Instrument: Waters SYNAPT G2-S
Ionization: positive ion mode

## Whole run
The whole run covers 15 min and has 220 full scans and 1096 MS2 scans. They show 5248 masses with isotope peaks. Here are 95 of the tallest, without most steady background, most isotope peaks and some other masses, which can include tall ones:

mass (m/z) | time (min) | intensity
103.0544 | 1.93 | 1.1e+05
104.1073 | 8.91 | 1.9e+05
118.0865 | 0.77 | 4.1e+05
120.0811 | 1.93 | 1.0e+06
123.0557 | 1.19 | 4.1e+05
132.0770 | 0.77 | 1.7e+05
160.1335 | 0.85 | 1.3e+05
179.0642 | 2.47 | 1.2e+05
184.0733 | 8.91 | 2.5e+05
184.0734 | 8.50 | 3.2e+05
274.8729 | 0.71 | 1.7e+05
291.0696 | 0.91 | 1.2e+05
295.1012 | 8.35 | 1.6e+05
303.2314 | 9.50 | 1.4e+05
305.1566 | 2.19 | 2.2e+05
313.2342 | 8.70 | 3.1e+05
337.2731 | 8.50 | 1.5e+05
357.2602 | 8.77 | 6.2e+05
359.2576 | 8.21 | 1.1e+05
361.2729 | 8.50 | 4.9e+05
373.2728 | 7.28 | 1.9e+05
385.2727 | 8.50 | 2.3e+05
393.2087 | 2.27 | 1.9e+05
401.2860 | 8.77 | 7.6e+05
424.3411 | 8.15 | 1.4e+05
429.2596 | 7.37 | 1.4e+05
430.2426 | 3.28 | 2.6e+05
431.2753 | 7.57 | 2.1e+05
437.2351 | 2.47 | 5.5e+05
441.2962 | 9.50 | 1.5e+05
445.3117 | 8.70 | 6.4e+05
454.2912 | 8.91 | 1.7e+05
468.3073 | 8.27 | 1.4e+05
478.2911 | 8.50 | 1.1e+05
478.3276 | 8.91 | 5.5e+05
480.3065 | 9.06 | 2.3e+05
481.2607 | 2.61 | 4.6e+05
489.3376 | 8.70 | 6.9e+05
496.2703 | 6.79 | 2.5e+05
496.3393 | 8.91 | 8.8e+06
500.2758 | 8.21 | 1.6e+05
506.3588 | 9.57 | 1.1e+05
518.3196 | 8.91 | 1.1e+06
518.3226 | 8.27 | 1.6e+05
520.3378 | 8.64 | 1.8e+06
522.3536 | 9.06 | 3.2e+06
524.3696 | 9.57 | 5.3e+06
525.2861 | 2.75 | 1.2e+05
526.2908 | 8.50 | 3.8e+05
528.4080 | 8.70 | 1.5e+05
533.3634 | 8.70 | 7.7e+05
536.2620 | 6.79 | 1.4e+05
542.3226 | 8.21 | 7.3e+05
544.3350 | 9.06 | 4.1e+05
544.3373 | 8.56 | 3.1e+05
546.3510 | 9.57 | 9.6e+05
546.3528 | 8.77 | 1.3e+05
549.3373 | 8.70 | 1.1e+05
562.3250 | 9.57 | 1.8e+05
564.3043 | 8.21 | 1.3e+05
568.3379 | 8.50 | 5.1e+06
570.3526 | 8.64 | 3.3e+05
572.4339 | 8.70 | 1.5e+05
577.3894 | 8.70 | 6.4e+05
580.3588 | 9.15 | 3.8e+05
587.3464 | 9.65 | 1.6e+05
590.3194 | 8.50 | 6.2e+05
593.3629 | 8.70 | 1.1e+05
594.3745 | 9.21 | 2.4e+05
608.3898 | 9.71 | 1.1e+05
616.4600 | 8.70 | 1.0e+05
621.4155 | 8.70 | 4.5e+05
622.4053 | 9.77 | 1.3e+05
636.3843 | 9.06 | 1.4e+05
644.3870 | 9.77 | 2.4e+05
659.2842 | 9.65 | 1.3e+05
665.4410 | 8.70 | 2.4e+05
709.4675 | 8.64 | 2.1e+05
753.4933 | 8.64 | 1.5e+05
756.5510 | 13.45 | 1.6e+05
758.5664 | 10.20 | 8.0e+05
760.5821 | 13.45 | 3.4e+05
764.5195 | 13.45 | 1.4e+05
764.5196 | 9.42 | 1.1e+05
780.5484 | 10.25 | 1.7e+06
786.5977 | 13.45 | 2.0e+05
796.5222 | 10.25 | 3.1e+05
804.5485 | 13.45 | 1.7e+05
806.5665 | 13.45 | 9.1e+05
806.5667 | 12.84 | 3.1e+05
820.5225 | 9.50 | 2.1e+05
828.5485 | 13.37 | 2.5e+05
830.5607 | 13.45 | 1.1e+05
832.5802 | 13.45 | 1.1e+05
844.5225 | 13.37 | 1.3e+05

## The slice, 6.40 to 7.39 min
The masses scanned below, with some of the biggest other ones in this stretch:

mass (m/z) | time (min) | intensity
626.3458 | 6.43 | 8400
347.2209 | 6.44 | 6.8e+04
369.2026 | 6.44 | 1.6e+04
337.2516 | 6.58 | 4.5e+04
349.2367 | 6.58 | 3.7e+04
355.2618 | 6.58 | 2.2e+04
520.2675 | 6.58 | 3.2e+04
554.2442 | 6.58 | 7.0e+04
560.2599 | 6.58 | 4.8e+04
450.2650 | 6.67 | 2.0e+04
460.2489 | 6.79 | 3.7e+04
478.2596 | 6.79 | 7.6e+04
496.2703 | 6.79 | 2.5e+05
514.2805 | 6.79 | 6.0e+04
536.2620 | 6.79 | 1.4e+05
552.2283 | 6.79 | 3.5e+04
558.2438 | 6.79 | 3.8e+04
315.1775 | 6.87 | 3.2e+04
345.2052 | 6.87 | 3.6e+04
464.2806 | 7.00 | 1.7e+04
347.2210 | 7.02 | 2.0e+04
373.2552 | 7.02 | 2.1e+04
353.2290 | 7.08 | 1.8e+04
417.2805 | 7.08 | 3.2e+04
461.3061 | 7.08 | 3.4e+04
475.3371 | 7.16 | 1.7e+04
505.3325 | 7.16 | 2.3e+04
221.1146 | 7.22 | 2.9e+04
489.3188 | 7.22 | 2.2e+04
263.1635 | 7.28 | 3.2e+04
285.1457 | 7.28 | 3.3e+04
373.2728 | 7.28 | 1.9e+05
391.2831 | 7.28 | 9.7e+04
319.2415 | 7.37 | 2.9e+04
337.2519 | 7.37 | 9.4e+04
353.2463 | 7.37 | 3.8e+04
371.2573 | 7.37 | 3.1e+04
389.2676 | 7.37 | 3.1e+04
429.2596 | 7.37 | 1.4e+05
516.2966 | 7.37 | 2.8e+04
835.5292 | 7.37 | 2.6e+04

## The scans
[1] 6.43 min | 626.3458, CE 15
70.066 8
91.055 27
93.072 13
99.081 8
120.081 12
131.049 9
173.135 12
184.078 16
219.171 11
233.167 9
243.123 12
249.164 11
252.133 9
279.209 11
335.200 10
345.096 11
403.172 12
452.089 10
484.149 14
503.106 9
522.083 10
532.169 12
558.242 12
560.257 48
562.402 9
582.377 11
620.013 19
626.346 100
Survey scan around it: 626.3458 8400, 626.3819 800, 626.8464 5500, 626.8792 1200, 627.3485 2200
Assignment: Unassigned. The spectrum may be mixed.

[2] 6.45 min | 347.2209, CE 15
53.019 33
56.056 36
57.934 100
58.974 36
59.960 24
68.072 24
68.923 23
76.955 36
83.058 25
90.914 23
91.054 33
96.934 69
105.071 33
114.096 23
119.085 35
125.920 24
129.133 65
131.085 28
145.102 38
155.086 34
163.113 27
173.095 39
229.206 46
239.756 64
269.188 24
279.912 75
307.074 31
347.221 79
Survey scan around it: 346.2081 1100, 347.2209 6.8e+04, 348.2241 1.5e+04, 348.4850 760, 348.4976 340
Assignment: Tentative composition C21H31O4+. Some main peaks are unassigned, so the spectrum may be mixed.

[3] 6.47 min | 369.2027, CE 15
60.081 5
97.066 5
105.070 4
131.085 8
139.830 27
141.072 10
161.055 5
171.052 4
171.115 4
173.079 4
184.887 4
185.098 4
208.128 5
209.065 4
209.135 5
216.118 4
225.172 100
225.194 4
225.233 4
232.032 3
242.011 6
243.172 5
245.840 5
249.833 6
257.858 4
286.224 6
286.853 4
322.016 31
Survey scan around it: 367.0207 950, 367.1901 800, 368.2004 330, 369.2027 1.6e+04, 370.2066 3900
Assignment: Composition C21H30NaO4+; not identified further. Another ion of the same compound would help confirm this. Some main peaks are unassigned, so the spectrum may be mixed.

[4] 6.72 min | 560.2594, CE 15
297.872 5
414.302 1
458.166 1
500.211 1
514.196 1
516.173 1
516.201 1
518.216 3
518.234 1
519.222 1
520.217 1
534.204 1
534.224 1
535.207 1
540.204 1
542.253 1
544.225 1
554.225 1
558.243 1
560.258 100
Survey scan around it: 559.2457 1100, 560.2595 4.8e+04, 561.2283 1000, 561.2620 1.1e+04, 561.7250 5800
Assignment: Precursor loses H2O to 542.253, C3H6 to 518.216.

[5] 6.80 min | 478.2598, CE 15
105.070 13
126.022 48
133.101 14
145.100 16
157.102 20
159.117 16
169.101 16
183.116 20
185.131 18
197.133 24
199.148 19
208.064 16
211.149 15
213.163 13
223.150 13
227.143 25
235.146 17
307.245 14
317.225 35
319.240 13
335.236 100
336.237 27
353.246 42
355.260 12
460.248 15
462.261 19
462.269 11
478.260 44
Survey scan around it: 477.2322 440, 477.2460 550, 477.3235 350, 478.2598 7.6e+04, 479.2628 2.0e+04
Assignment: Composition C26H40NO5S+; not identified further. Confidence 1.00. Likely class: Steroids and steroid derivatives.
Peak formulas, by exact mass: m/z 105.070 C8H9+; m/z 126.022 C2H8NO3S+; m/z 133.101 C10H13+; m/z 157.102 C12H13+; m/z 159.117 C12H15+; m/z 169.101 C13H13+; m/z 197.133 C15H17+; m/z 199.148 C15H19+; m/z 208.064 C7H14NO4S+; m/z 211.149 C16H19+; m/z 227.143 C16H19O+; m/z 317.225 C24H29+; m/z 335.236 C24H31O+; m/z 353.246 C24H33O2+; m/z 478.260 C26H40NO5S+ (precursor)

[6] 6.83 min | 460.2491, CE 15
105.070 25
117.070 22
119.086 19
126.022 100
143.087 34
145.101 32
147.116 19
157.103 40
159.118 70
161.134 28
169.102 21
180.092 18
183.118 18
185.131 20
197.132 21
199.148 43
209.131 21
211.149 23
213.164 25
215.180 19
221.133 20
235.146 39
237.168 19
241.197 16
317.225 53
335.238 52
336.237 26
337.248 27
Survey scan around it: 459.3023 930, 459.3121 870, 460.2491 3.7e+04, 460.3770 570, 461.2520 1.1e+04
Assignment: Composition C26H38NO4S+; not identified further. Another ion of the same compound would help confirm this. Confidence 0.91.
Peak formulas, by exact mass: m/z 105.070 C8H9+; m/z 117.070 C9H9+; m/z 119.086 C9H11+; m/z 126.022 C2H8NO3S+; m/z 145.101 C11H13+; m/z 147.116 C11H15+; m/z 159.118 C12H15+; m/z 169.102 C13H13+; m/z 183.118 C14H15+; m/z 197.132 C15H17+; m/z 199.148 C15H19+; m/z 211.149 C16H19+; m/z 213.164 C16H21+; m/z 215.180 C16H23+; m/z 221.133 C17H17+; m/z 237.168 C15H25S+; m/z 241.197 C18H25+; m/z 317.225 C24H29+; m/z 335.238 C24H31O+; m/z 336.237 C20H34NOS+

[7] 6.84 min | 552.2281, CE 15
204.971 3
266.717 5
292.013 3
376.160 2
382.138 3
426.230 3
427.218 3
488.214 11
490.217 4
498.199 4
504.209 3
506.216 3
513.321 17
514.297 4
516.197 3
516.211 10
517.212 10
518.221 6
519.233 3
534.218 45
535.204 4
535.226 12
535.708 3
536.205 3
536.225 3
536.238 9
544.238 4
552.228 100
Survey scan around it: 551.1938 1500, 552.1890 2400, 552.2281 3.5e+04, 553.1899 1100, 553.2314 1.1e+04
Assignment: Precursor loses 2 H2O to 516.211, CH2O2 + H2O to 488.214.

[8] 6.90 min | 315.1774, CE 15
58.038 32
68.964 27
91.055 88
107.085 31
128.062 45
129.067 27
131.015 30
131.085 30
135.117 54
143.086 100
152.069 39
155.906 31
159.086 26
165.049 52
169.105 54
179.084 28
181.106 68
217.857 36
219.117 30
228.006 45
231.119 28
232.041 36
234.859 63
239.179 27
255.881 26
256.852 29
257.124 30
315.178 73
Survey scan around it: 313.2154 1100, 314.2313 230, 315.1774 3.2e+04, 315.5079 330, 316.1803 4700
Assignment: Precursor loses C6H12O6 to 135.117.

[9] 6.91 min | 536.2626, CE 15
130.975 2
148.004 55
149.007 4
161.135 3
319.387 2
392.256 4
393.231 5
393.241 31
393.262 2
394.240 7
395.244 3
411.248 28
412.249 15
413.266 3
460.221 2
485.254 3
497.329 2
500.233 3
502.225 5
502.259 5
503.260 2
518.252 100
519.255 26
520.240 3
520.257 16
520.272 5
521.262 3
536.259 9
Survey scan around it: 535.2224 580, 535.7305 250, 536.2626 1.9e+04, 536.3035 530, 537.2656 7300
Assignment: Composition C26H43NNaO7S+; not identified further.

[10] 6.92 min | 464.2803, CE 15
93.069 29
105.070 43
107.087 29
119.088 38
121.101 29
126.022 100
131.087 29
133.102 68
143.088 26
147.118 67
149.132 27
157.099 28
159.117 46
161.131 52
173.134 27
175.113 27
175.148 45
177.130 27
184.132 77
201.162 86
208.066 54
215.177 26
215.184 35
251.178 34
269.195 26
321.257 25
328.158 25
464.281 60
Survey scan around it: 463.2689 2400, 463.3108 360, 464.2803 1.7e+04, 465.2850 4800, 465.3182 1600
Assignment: Tentatively CC(CCC(=O)NCCS(=O)(=O)O)C1CCC2C3CC=C4CC(O)CCC4(C)C3CCC12C or a related isomer (C26H43NO5S, [M+H-H2O]+). Confidence 0.56.
Peak formulas, by exact mass: m/z 105.070 C8H9+; m/z 107.087 C8H11+; m/z 121.101 C9H13+; m/z 126.022 C2H8NO3S+; m/z 133.102 C10H13+; m/z 147.118 C11H15+; m/z 159.117 C12H15+; m/z 173.134 C13H17+; m/z 175.113 C12H15O+; m/z 175.148 C13H19+; m/z 177.130 C9H21OS+; m/z 215.184 C13H27S+; m/z 251.178 C19H23+; m/z 269.195 C16H29OS+; m/z 321.257 C24H33+; m/z 328.158 C16H26NO4S+; m/z 464.281 C26H42NO4S+ (precursor)

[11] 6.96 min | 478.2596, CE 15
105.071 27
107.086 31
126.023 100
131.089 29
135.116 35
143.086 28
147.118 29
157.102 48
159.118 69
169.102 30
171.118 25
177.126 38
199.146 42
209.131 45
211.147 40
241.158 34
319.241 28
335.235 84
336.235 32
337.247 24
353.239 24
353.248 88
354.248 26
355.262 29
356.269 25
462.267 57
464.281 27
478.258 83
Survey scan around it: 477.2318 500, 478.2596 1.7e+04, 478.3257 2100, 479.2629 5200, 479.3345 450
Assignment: No confident match or formula.

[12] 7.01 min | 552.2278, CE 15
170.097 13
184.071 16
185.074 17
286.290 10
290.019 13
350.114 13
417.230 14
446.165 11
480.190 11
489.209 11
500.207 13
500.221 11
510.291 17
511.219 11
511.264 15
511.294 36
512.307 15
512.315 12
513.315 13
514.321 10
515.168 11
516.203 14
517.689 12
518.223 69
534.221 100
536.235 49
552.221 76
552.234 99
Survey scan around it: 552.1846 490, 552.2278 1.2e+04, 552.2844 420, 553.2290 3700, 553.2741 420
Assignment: Precursor loses H2O to 534.221.

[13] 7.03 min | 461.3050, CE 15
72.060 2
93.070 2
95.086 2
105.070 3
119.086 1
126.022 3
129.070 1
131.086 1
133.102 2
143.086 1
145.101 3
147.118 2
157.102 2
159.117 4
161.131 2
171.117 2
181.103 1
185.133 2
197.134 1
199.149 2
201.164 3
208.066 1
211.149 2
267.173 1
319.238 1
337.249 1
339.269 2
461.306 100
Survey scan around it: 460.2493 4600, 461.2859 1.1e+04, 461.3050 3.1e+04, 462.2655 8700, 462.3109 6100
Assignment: No annotation.

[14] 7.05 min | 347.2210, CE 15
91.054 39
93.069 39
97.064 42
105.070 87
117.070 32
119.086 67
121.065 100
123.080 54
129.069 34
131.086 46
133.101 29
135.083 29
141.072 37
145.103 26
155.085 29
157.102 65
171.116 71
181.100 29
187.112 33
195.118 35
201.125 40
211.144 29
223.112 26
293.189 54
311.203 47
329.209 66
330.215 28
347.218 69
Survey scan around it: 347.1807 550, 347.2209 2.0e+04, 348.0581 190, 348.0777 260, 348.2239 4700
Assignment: Precursor loses 2 H2O to 311.203.

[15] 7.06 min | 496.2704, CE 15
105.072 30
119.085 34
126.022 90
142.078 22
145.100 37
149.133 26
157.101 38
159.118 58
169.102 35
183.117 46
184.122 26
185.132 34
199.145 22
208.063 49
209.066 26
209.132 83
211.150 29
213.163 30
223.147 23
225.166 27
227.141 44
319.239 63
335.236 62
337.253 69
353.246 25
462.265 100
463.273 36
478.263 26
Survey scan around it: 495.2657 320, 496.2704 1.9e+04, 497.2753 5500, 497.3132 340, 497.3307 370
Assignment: Composition C26H42NO6S+; not identified further. Confidence 1.00. Likely class: Steroids and steroid derivatives.
Peak formulas, by exact mass: m/z 105.072 C5H13S+; m/z 119.085 C9H11+; m/z 126.022 C2H8NO3S+; m/z 142.078 C11H10+•; m/z 149.133 C11H17+; m/z 157.101 C12H13+; m/z 159.118 C12H15+; m/z 169.102 C13H13+; m/z 183.117 C14H15+; m/z 185.132 C14H17+; m/z 208.063 C7H14NO4S+; m/z 209.132 C16H17+; m/z 213.163 C16H21+; m/z 225.166 C17H21+; m/z 335.236 C24H31O+; m/z 337.253 C24H33O+; m/z 478.263 C26H40NO5S+

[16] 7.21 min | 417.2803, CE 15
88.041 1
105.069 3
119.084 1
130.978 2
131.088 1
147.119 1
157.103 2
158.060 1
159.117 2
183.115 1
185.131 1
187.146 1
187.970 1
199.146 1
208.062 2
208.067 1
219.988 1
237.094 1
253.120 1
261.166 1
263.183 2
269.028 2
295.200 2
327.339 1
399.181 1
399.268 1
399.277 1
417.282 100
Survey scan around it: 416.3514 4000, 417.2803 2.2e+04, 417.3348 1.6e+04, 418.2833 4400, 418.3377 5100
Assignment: No confident match or formula. The spectrum may be mixed.

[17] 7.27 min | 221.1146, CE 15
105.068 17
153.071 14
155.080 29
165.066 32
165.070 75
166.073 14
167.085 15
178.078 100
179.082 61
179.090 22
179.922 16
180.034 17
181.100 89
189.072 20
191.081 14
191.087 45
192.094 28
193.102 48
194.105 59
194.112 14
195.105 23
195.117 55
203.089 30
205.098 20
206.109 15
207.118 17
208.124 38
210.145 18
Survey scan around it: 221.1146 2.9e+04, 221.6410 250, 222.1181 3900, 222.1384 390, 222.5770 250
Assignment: Precursor loses HCN to 194.105, 3 H2O to 167.085.

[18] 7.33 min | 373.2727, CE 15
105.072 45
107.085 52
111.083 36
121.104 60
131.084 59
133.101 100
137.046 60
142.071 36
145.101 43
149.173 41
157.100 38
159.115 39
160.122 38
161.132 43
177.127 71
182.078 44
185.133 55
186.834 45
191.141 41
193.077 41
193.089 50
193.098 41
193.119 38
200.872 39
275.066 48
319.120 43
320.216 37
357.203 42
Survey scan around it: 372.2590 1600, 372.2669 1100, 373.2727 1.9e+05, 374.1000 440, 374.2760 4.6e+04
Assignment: Tentative composition C24H37O3+.

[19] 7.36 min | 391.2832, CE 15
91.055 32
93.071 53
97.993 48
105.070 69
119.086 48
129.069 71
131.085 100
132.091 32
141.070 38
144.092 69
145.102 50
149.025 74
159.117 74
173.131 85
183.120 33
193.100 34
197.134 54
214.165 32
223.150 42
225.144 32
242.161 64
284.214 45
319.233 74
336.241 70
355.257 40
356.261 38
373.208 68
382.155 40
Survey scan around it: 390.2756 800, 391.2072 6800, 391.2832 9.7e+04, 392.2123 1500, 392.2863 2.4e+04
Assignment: Composition C24H39O4+; not identified further. This scan alone may not settle the call.

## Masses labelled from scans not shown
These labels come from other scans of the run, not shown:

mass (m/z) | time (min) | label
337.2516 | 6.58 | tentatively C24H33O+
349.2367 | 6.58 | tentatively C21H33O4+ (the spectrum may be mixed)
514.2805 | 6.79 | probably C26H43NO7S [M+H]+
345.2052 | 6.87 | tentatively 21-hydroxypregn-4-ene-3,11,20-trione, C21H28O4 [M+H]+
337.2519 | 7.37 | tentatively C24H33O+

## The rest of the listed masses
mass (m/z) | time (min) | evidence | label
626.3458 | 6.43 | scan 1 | unassigned
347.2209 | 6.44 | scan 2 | tentatively C21H31O4+ (the spectrum may be mixed)
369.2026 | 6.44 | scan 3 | probably C21H30NaO4+ (the spectrum may be mixed)
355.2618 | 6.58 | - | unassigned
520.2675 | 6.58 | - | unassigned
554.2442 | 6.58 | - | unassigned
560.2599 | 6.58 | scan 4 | unassigned
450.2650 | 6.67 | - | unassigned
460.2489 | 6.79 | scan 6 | probably C26H38NO4S+
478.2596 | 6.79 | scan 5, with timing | probably [M+H-2H2O]+ of the molecule that gives 514.2805 (C26H43NO7S)
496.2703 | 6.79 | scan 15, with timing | probably [M+H-H2O]+ of the molecule that gives 514.2805 (C26H43NO7S)
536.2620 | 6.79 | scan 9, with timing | probably [M+Na]+ of the molecule that gives 514.2805 (C26H43NO7S)
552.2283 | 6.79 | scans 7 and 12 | unassigned
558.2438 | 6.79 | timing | probably [M+2Na-H]+ of the molecule that gives 514.2805 (C26H43NO7S)
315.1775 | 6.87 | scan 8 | unassigned
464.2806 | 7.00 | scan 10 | tentatively CC(CCC(=O)NCCS(=O)(=O)O)C1CCC2C3CC=C4CC(O)CCC4(C)C3CCC12C or an isomer, C26H43NO5S [M+H-H2O]+
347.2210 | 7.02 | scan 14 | unassigned
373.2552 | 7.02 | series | probably a PEG-type polymer or detergent, one of a series with steps of C2H4O
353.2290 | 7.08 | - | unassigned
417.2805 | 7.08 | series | probably a PEG-type polymer or detergent, one of a series with steps of C2H4O
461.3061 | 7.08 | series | probably a PEG-type polymer or detergent, one of a series with steps of C2H4O
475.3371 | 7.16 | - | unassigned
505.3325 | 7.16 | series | probably a PEG-type polymer or detergent, one of a series with steps of C2H4O
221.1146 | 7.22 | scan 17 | unassigned
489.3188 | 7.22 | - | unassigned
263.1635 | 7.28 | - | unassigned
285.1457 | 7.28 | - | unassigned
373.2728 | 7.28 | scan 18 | tentatively C24H37O3+
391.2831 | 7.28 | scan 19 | probably C24H39O4+
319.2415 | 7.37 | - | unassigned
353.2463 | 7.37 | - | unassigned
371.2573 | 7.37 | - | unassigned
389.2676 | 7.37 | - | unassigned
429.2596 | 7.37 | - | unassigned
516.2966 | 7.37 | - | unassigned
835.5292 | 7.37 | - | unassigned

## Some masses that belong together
- At 6.79 min, 5 masses probably come from one molecule, C26H43NO7S: 514.2805 [M+H]+, 536.2620 [M+Na]+, 496.2703 [M+H-H2O]+, 478.2596 [M+H-2H2O]+ and 558.2438 [M+2Na-H]+.